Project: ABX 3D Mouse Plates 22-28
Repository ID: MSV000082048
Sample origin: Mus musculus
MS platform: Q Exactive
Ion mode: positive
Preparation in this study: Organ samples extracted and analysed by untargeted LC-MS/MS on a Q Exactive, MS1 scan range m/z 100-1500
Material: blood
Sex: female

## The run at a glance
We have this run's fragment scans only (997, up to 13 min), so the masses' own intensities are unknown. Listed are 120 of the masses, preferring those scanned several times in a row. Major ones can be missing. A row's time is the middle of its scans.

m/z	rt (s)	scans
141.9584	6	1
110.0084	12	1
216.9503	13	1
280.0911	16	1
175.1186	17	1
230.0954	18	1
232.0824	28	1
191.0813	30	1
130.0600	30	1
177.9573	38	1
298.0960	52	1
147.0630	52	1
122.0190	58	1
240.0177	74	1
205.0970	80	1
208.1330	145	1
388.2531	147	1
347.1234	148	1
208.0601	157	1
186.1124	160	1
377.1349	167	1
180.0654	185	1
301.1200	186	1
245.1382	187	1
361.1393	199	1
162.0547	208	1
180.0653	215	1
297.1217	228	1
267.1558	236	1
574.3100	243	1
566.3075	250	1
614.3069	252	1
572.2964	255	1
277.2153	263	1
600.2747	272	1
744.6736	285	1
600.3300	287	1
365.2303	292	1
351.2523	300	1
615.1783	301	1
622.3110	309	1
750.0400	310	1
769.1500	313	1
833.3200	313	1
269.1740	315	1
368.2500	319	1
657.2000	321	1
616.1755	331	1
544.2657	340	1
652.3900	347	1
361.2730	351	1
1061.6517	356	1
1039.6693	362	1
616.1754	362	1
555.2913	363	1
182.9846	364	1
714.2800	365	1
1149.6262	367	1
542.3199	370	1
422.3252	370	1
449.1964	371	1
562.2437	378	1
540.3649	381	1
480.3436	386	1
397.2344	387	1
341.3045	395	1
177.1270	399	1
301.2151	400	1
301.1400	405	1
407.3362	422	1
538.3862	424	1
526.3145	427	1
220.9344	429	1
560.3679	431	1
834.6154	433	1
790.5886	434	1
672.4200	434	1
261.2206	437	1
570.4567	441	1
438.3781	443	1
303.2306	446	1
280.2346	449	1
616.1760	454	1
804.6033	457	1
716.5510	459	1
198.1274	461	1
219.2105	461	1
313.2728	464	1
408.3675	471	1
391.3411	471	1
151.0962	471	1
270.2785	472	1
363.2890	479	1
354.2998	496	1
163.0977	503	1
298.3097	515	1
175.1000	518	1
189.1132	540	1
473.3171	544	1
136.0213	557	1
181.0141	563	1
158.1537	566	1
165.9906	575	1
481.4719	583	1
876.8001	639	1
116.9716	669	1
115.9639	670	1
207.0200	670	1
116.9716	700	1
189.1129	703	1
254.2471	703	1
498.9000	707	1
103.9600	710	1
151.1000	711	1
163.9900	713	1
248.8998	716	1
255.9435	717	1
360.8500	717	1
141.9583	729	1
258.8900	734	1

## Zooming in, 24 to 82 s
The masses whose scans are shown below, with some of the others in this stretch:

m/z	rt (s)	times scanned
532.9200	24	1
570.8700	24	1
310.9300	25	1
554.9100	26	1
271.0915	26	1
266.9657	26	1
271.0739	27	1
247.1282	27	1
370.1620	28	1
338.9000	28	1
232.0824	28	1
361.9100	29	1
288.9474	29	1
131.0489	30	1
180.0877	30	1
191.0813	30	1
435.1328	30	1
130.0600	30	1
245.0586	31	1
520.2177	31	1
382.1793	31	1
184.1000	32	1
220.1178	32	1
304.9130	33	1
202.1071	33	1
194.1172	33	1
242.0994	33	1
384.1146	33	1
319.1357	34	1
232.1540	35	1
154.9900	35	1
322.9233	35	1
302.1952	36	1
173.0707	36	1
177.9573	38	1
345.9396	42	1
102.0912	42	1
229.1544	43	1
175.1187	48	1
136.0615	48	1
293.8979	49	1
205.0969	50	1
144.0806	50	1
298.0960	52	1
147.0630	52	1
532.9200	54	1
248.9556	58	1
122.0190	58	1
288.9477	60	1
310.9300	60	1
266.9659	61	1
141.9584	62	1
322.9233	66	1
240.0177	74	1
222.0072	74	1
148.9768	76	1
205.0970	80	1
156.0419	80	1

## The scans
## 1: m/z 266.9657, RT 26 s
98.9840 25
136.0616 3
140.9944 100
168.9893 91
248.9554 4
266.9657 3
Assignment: [M+H]+ of C3H8O10P2, probably 2,3-Bisphosphoglyceric acid, O=C(O)C(COP(=O)(O)O)OP(=O)(O)O. Estimated probability 0.77. Class: Organic phosphonic acids and derivatives.
Peak formulas, by exact mass: m/z 98.9840 H4O4P+; m/z 140.9944 C2H6O5P+; m/z 168.9893 C3H6O6P+; m/z 248.9554 C3H7O9P2+; m/z 266.9657 C3H9O10P2+ (precursor)
Possible structures for C3H8O10P2 [M+H]+ (probability): 2,3-Bisphosphoglyceric acid, O=C(O)C(COP(=O)(O)O)OP(=O)(O)O (0.77); 1,3-Bisphosphoglyceric acid, O=C(OP(=O)(O)O)C(O)COP(=O)(O)O (0.09); (1,2-dihydroxy-3-oxo-3-phosphonooxypropyl)phosphonic acid, O=C(OP(=O)(O)O)C(O)C(O)P(=O)(O)O (0.03); other (0.11)

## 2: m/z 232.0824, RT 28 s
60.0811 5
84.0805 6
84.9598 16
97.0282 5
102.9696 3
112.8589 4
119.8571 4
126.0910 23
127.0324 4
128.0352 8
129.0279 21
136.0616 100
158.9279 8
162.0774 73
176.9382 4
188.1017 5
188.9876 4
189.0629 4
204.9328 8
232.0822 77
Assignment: Composition C10H10N5O2+; not identified further. This ion alone may not settle the call. Estimated probability 0.95.
Peak formulas, by exact mass: m/z 97.0282 C5H5O2+; m/z 136.0616 C5H6N5+; m/z 162.0774 C7H8N5+; m/z 232.0822 C10H10N5O2+ (precursor)

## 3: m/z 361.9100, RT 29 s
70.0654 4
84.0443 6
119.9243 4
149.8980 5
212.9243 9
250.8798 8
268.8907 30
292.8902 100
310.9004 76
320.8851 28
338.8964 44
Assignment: Likely inorganic or metal-containing ion. Estimated probability 0.80.

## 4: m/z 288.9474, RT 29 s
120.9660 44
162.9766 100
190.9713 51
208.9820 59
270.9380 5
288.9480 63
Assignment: Comes out with scan 1, and the two masses fit one molecule, C3H8O10P2, as [M+H]+ there and [M+Na]+ here. [M+Na]+ of C3H8O10P2; best candidate, uncertain: 2,3-Bisphosphoglyceric acid, O=C(O)C(COP(=O)(O)O)OP(=O)(O)O. Estimated probability 0.60.
Peak formulas, by exact mass: m/z 162.9766 C2H5NaO5P+; m/z 190.9713 C3H5NaO6P+; m/z 208.9820 C3H7NaO7P+; m/z 270.9380 C3H6NaO9P2+; m/z 288.9480 C3H8NaO10P2+ (precursor)
Possible structures for C3H8O10P2 [M+Na]+ (probability): 2,3-Bisphosphoglyceric acid, O=C(O)C(COP(=O)(O)O)OP(=O)(O)O (0.60); 1,3-Bisphosphoglyceric acid, O=C(OP(=O)(O)O)C(O)COP(=O)(O)O (0.24); O=C(O)C(O)COP(=O)(O)OP(=O)(O)O (0.04); phosphono 3-hydroxy-2-phosphonooxypropanoate, O=C(OP(=O)(O)O)C(CO)OP(=O)(O)O (0.04); other (0.08)

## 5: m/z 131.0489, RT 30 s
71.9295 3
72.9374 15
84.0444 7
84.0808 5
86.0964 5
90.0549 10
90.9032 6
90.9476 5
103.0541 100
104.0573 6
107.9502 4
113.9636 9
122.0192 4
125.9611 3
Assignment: Composition C9H7O+; not identified further. Estimated probability 1.00.
Peak formulas, by exact mass: m/z 103.0541 C8H7+
Possible structures for C9H8O2 [M+H-H2O]+ (probability): Cinnamic acid, O=C(O)C=Cc1ccccc1 (0.14); other (0.86)

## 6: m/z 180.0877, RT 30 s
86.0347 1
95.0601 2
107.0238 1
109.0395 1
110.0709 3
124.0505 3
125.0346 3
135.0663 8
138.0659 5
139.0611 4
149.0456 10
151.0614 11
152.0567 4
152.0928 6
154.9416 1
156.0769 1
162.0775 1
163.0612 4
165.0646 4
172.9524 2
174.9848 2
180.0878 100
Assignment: Composition C7H10N5O+; not identified further. Estimated probability 0.99.
Peak formulas, by exact mass: m/z 95.0601 C5H7N2+; m/z 107.0238 C5H3N2O+; m/z 109.0395 C5H5N2O+; m/z 110.0709 C5H8N3+; m/z 124.0505 C5H6N3O+; m/z 135.0663 C6H7N4+; m/z 138.0659 C6H8N3O+; m/z 139.0611 C5H7N4O+; m/z 149.0456 C6H5N4O+; m/z 151.0614 C6H7N4O+; m/z 152.0567 C5H6N5O+; m/z 152.0928 C6H10N5+; m/z 162.0775 C7H8N5+; m/z 163.0612 C7H7N4O+; m/z 165.0646 C6H7N5O+•; m/z 180.0878 C7H10N5O+ (precursor)

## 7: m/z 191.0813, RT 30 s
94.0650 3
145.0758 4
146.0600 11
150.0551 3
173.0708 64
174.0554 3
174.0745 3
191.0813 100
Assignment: Composition C10H11N2O2+; not identified further. Estimated probability 1.00.
Peak formulas, by exact mass: m/z 94.0650 C6H8N+; m/z 145.0758 C9H9N2+; m/z 146.0600 C9H8NO+; m/z 150.0551 C8H8NO2+; m/z 173.0708 C10H9N2O+; m/z 174.0554 C10H8NO2+; m/z 191.0813 C10H11N2O2+ (precursor)
Possible structures for C10H12N2O3 [M+H-H2O]+ (probability): Kynurenine, Nc1ccccc1C(=O)CC(N)C(=O)O (0.17); other (0.83)

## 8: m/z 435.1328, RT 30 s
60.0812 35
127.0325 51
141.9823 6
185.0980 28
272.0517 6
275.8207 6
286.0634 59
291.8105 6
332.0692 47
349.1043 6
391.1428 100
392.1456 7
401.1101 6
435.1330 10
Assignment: Precursor loses CO2 to 391.1428. Tentative formulas, best first: C19H23N4O6S+, score 0.57. The first would be C19H22N4O6S as [M+H]+. Assuming C19H23N4O6S+: assigned product ions: 391.1428 C18H23N4O4S+, 332.0692 C15H14N3O4S+, 286.0634 C14H12N3O2S+, 272.0517 C18H10NS+, 127.0325 C5H7N2S+, 60.0812 C3H10N+. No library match.

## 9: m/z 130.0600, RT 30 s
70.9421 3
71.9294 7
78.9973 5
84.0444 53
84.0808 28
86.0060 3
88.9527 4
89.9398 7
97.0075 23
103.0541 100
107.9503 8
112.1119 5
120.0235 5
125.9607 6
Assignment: Low-mass fragments fit 84.0444 C4H6NO+. Often a marker: 84.0444 (glutamate or glutamine fragment); isomers are possible. Formula: undetermined. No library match.

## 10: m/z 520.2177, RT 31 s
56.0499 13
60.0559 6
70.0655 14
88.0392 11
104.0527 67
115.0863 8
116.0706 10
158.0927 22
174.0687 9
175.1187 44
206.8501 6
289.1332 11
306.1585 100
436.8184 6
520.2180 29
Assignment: Low-mass fragments fit 116.0706 C5H10NO2+, 115.0863 C5H11N2O+, 88.0392 C3H6NO2+, 70.0655 C4H8N+, 56.0499 C3H6N+. Formula: undetermined. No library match.

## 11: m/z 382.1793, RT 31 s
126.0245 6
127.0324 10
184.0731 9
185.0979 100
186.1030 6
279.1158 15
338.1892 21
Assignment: Likely metal adduct ion. Estimated probability 0.53.

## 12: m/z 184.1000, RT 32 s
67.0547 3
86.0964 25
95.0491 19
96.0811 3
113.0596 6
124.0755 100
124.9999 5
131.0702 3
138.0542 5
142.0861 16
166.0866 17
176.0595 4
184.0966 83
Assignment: Formula: undetermined. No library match.

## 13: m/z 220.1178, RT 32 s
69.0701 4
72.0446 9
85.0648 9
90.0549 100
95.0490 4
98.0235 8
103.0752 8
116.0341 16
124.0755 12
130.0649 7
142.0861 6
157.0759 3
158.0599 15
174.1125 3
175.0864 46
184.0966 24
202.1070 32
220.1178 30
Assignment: [M+H]+, C9H17NO5, CC(C)(CO)C(O)C(=O)NCCC(=O)O, pantothenic acid [level 2]. (Organooxygen compounds).
Peak formulas, by exact mass: m/z 69.0701 C5H9+; m/z 72.0446 C3H6NO+; m/z 85.0648 C5H9O+; m/z 90.0549 C3H8NO2+; m/z 95.0490 C6H7O+; m/z 98.0235 C4H4NO2+; m/z 103.0752 C5H11O2+ from *C(O)C(C)(C)CO; m/z 116.0341 C4H6NO3+ from *C(=O)NCCC(=O)O; m/z 124.0755 C7H10NO+; m/z 142.0861 C7H12NO2+; m/z 174.1125 C8H16NO3+; m/z 184.0966 C9H14NO3+; m/z 202.1070 C9H16NO4+; m/z 220.1178 C9H18NO5+ (precursor)

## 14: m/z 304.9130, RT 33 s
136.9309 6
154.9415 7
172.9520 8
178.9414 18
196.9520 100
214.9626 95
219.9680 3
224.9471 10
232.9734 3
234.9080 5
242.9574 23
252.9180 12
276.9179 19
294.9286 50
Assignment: Likely inorganic or metal-containing ion. Estimated probability 0.80.

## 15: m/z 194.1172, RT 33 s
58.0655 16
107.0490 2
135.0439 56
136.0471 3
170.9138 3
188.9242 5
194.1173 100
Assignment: [M]+ of C11H16NO2; best candidate, uncertain: (4-carboxyphenyl)methyl-trimethylazanium, C[N+](C)(C)Cc1ccc(C(=O)O)cc1. Estimated probability 0.57.
Peak formulas, by exact mass: m/z 58.0655 C3H8N+; m/z 135.0439 C8H7O2+; m/z 194.1173 C11H16NO2+ (precursor)
Possible structures for C11H16NO2 [M]+ (probability): (4-carboxyphenyl)methyl-trimethylazanium, C[N+](C)(C)Cc1ccc(C(=O)O)cc1 (0.57); (3-carboxyphenyl)methyl-trimethylazanium, C[N+](C)(C)Cc1cccc(C(=O)O)c1 (0.06); other (0.37)

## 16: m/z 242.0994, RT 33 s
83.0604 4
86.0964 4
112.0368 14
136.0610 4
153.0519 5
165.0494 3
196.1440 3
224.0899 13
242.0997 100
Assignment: Comes out with scan 13, and the two masses fit one molecule, C9H17NO5, as [M+H]+ there and [M+Na]+ here. [M+Na]+ of C9H17NO5, probably pantothenic acid, CC(C)(CO)C(O)C(=O)NCCC(=O)O. Estimated probability 0.85. Class: Organooxygen compounds.
Peak formulas, by exact mass: m/z 86.0964 C5H12N+; m/z 112.0368 C3H7NNaO2+; m/z 136.0610 C4H10NO4+; m/z 153.0519 C6H10NaO3+; m/z 224.0899 C9H15NNaO4+; m/z 242.0997 C9H17NNaO5+ (precursor)
Possible structures for C9H17NO5 [M+Na]+ (probability): pantothenic acid, CC(C)(CO)C(O)C(=O)NCCC(=O)O (0.85); other (0.15)

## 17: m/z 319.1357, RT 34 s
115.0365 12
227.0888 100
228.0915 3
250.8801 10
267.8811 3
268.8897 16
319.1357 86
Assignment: Ion formula probably C12H24NaO8+. This scan alone may not settle the call. Estimated probability 0.72.
Peak formulas, by exact mass: m/z 115.0365 C3H8NaO3+; m/z 227.0888 C9H16NaO5+; m/z 319.1357 C12H24NaO8+ (precursor)

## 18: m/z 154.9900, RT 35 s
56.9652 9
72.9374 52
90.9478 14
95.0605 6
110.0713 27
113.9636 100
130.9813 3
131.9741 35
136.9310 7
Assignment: Likely inorganic or metal-containing ion. Estimated probability 0.80.

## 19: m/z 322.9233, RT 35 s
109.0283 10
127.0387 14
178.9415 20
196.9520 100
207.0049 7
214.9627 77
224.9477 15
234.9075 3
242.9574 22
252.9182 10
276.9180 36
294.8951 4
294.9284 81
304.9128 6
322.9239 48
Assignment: Likely inorganic or metal-containing ion. Estimated probability 0.80.

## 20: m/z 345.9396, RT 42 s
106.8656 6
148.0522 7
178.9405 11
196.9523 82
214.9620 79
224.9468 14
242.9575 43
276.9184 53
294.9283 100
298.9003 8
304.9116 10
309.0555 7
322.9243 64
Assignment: Likely inorganic or metal-containing ion. Estimated probability 0.80.

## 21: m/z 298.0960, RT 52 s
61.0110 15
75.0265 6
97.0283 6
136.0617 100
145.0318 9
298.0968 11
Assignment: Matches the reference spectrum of 5'-methylthioadenosine. Formula C11H15N5O3S, ion [M+H]+, structure CSCC1OC(n2cnc3c(N)ncnc32)C(O)C1O. Belongs to Nucleosides, nucleotides, and analogues / 5-deoxyribonucleosides.
Peak formulas, by exact mass: m/z 61.0110 C2H5S+; m/z 75.0265 C3H7S+; m/z 97.0283 C5H5O2+; m/z 136.0617 C5H6N5+ protonated adenine; m/z 145.0318 C6H9O2S+; m/z 298.0968 C11H16N5O3S+ (precursor)

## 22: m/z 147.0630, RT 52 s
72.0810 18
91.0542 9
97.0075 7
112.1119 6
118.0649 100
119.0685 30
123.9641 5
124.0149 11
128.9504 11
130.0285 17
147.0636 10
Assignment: Ion formula probably C9H8NO+. What was isolated is the M+1 isotope of that ion. Estimated probability 0.81.

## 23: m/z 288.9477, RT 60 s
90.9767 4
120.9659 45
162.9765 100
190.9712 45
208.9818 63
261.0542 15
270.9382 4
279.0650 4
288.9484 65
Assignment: [M+Na]+ of C3H8O10P2; best candidate, uncertain: 2,3-Bisphosphoglyceric acid, O=C(O)C(COP(=O)(O)O)OP(=O)(O)O. Estimated probability 0.59.
Peak formulas, by exact mass: m/z 162.9765 C2H5NaO5P+; m/z 190.9712 C3H5NaO6P+; m/z 208.9818 C3H7NaO7P+; m/z 288.9484 C3H8NaO10P2+ (precursor)
Possible structures for C3H8O10P2 [M+Na]+ (probability): 2,3-Bisphosphoglyceric acid, O=C(O)C(COP(=O)(O)O)OP(=O)(O)O (0.59); 1,3-Bisphosphoglyceric acid, O=C(OP(=O)(O)O)C(O)COP(=O)(O)O (0.24); O=C(O)C(O)COP(=O)(O)OP(=O)(O)O (0.04); phosphono 3-hydroxy-2-phosphonooxypropanoate, O=C(OP(=O)(O)O)C(CO)OP(=O)(O)O (0.04); other (0.09)

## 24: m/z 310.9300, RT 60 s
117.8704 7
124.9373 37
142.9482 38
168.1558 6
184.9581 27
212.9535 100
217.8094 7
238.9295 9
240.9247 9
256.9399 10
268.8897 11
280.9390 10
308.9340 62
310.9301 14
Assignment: Comes out with scan 23, and the two masses fit one molecule, C3H8O10P2, as [M+Na]+ there and [M+2Na-H]+ here. From this scan alone: Likely inorganic or metal-containing ion. Estimated probability 0.80.

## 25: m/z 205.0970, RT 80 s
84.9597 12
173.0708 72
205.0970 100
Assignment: Ion C11H13N2O2+, likely [M+H]+ of C11H12N2O2; structure open. Estimated probability 0.90.
Peak formulas, by exact mass: m/z 173.0708 C10H9N2O+; m/z 205.0970 C11H13N2O2+ (precursor)
Possible structures for C11H12N2O2 [M+H]+ (probability): 2-(dimethoxymethyl)-1,8-naphthyridine, COC(OC)c1ccc2cccnc2n1 (0.11); 2-(dimethoxymethyl)-1,6-naphthyridine, COC(OC)c1ccc2cnccc2n1 (0.03); other (0.86)

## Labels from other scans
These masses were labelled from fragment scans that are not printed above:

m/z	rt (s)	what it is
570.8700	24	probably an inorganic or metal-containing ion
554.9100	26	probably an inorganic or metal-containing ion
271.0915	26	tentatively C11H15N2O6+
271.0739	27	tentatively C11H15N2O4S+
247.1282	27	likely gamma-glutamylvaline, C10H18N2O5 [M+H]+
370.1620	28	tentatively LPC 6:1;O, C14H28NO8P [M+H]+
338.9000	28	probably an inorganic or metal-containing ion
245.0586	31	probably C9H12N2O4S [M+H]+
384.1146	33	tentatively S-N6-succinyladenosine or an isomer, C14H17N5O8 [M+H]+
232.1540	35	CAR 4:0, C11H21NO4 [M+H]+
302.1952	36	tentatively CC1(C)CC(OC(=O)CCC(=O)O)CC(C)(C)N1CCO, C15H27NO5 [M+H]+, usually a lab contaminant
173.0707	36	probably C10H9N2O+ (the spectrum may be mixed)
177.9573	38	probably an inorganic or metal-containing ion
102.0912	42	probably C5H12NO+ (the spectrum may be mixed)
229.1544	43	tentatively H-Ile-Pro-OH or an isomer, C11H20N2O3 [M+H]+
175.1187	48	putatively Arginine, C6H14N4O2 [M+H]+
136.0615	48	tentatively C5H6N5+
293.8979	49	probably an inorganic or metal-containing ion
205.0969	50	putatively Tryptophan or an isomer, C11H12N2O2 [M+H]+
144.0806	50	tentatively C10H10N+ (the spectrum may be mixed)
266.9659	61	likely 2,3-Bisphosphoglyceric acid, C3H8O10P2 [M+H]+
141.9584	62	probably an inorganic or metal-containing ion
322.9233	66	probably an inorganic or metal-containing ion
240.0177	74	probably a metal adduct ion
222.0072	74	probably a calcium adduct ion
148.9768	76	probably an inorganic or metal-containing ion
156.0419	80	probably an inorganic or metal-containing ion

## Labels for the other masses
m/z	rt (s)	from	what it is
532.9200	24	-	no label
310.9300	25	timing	probably [M+2Na-H]+ of the molecule that gives 266.9657 (likely 2,3-Bisphosphoglyceric acid)
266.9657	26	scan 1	likely 2,3-Bisphosphoglyceric acid, C3H8O10P2 [M+H]+
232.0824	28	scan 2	probably C10H10N5O2+
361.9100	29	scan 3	probably an inorganic or metal-containing ion
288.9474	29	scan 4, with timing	probably [M+Na]+ of the molecule that gives 266.9657 (likely 2,3-Bisphosphoglyceric acid)
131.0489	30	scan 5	C9H7O+
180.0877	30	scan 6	C7H10N5O+
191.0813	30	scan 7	C10H11N2O2+
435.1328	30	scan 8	no label
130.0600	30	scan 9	no label
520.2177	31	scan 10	no label
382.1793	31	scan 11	probably a metal adduct ion
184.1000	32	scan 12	no label
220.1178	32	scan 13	putatively pantothenic acid, C9H17NO5 [M+H]+
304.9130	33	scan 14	probably an inorganic or metal-containing ion
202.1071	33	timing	probably [M+H-H2O]+ of the molecule that gives 220.1178 (putatively pantothenic acid)
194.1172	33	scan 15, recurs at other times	tentatively (4-carboxyphenyl)methyl-trimethylazanium, C11H16NO2 [M]+, usually a lab contaminant (perhaps background, or a peak's tail)
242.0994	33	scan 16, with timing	probably [M+Na]+ of the molecule that gives 220.1178 (putatively pantothenic acid)
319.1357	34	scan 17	tentatively C12H24NaO8+
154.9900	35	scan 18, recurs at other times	probably an inorganic or metal-containing ion (perhaps background, or a peak's tail)
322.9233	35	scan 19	probably an inorganic or metal-containing ion
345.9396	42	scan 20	probably an inorganic or metal-containing ion
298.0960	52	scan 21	putatively 5'-methylthioadenosine, C11H15N5O3S [M+H]+
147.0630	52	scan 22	perhaps an isotope peak of C9H8NO+
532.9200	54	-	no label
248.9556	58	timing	probably [M+H-H2O]+ of the molecule that gives 266.9659 (likely 2,3-Bisphosphoglyceric acid)
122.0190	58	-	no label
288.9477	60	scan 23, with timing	probably [M+Na]+ of the molecule that gives 266.9659 (likely 2,3-Bisphosphoglyceric acid)
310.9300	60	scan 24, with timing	probably [M+2Na-H]+ of the molecule that gives 266.9659 (likely 2,3-Bisphosphoglyceric acid)
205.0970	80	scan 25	probably C11H12N2O2 [M+H]+

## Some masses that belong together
- At 26 s, 3 masses probably come from one molecule, likely 2,3-Bisphosphoglyceric acid (C3H8O10P2): 266.9657 [M+H]+, 288.9474 [M+Na]+ and 310.9300 [M+2Na-H]+.
- At 32 s, 3 masses probably come from one molecule, putatively pantothenic acid (C9H17NO5): 220.1178 [M+H]+, 242.0994 [M+Na]+ and 202.1071 [M+H-H2O]+.
- At 61 s, 4 masses probably come from one molecule, likely 2,3-Bisphosphoglyceric acid (C3H8O10P2): 266.9659 [M+H]+, 288.9477 [M+Na]+, 248.9556 [M+H-H2O]+ and 310.9300 [M+2Na-H]+.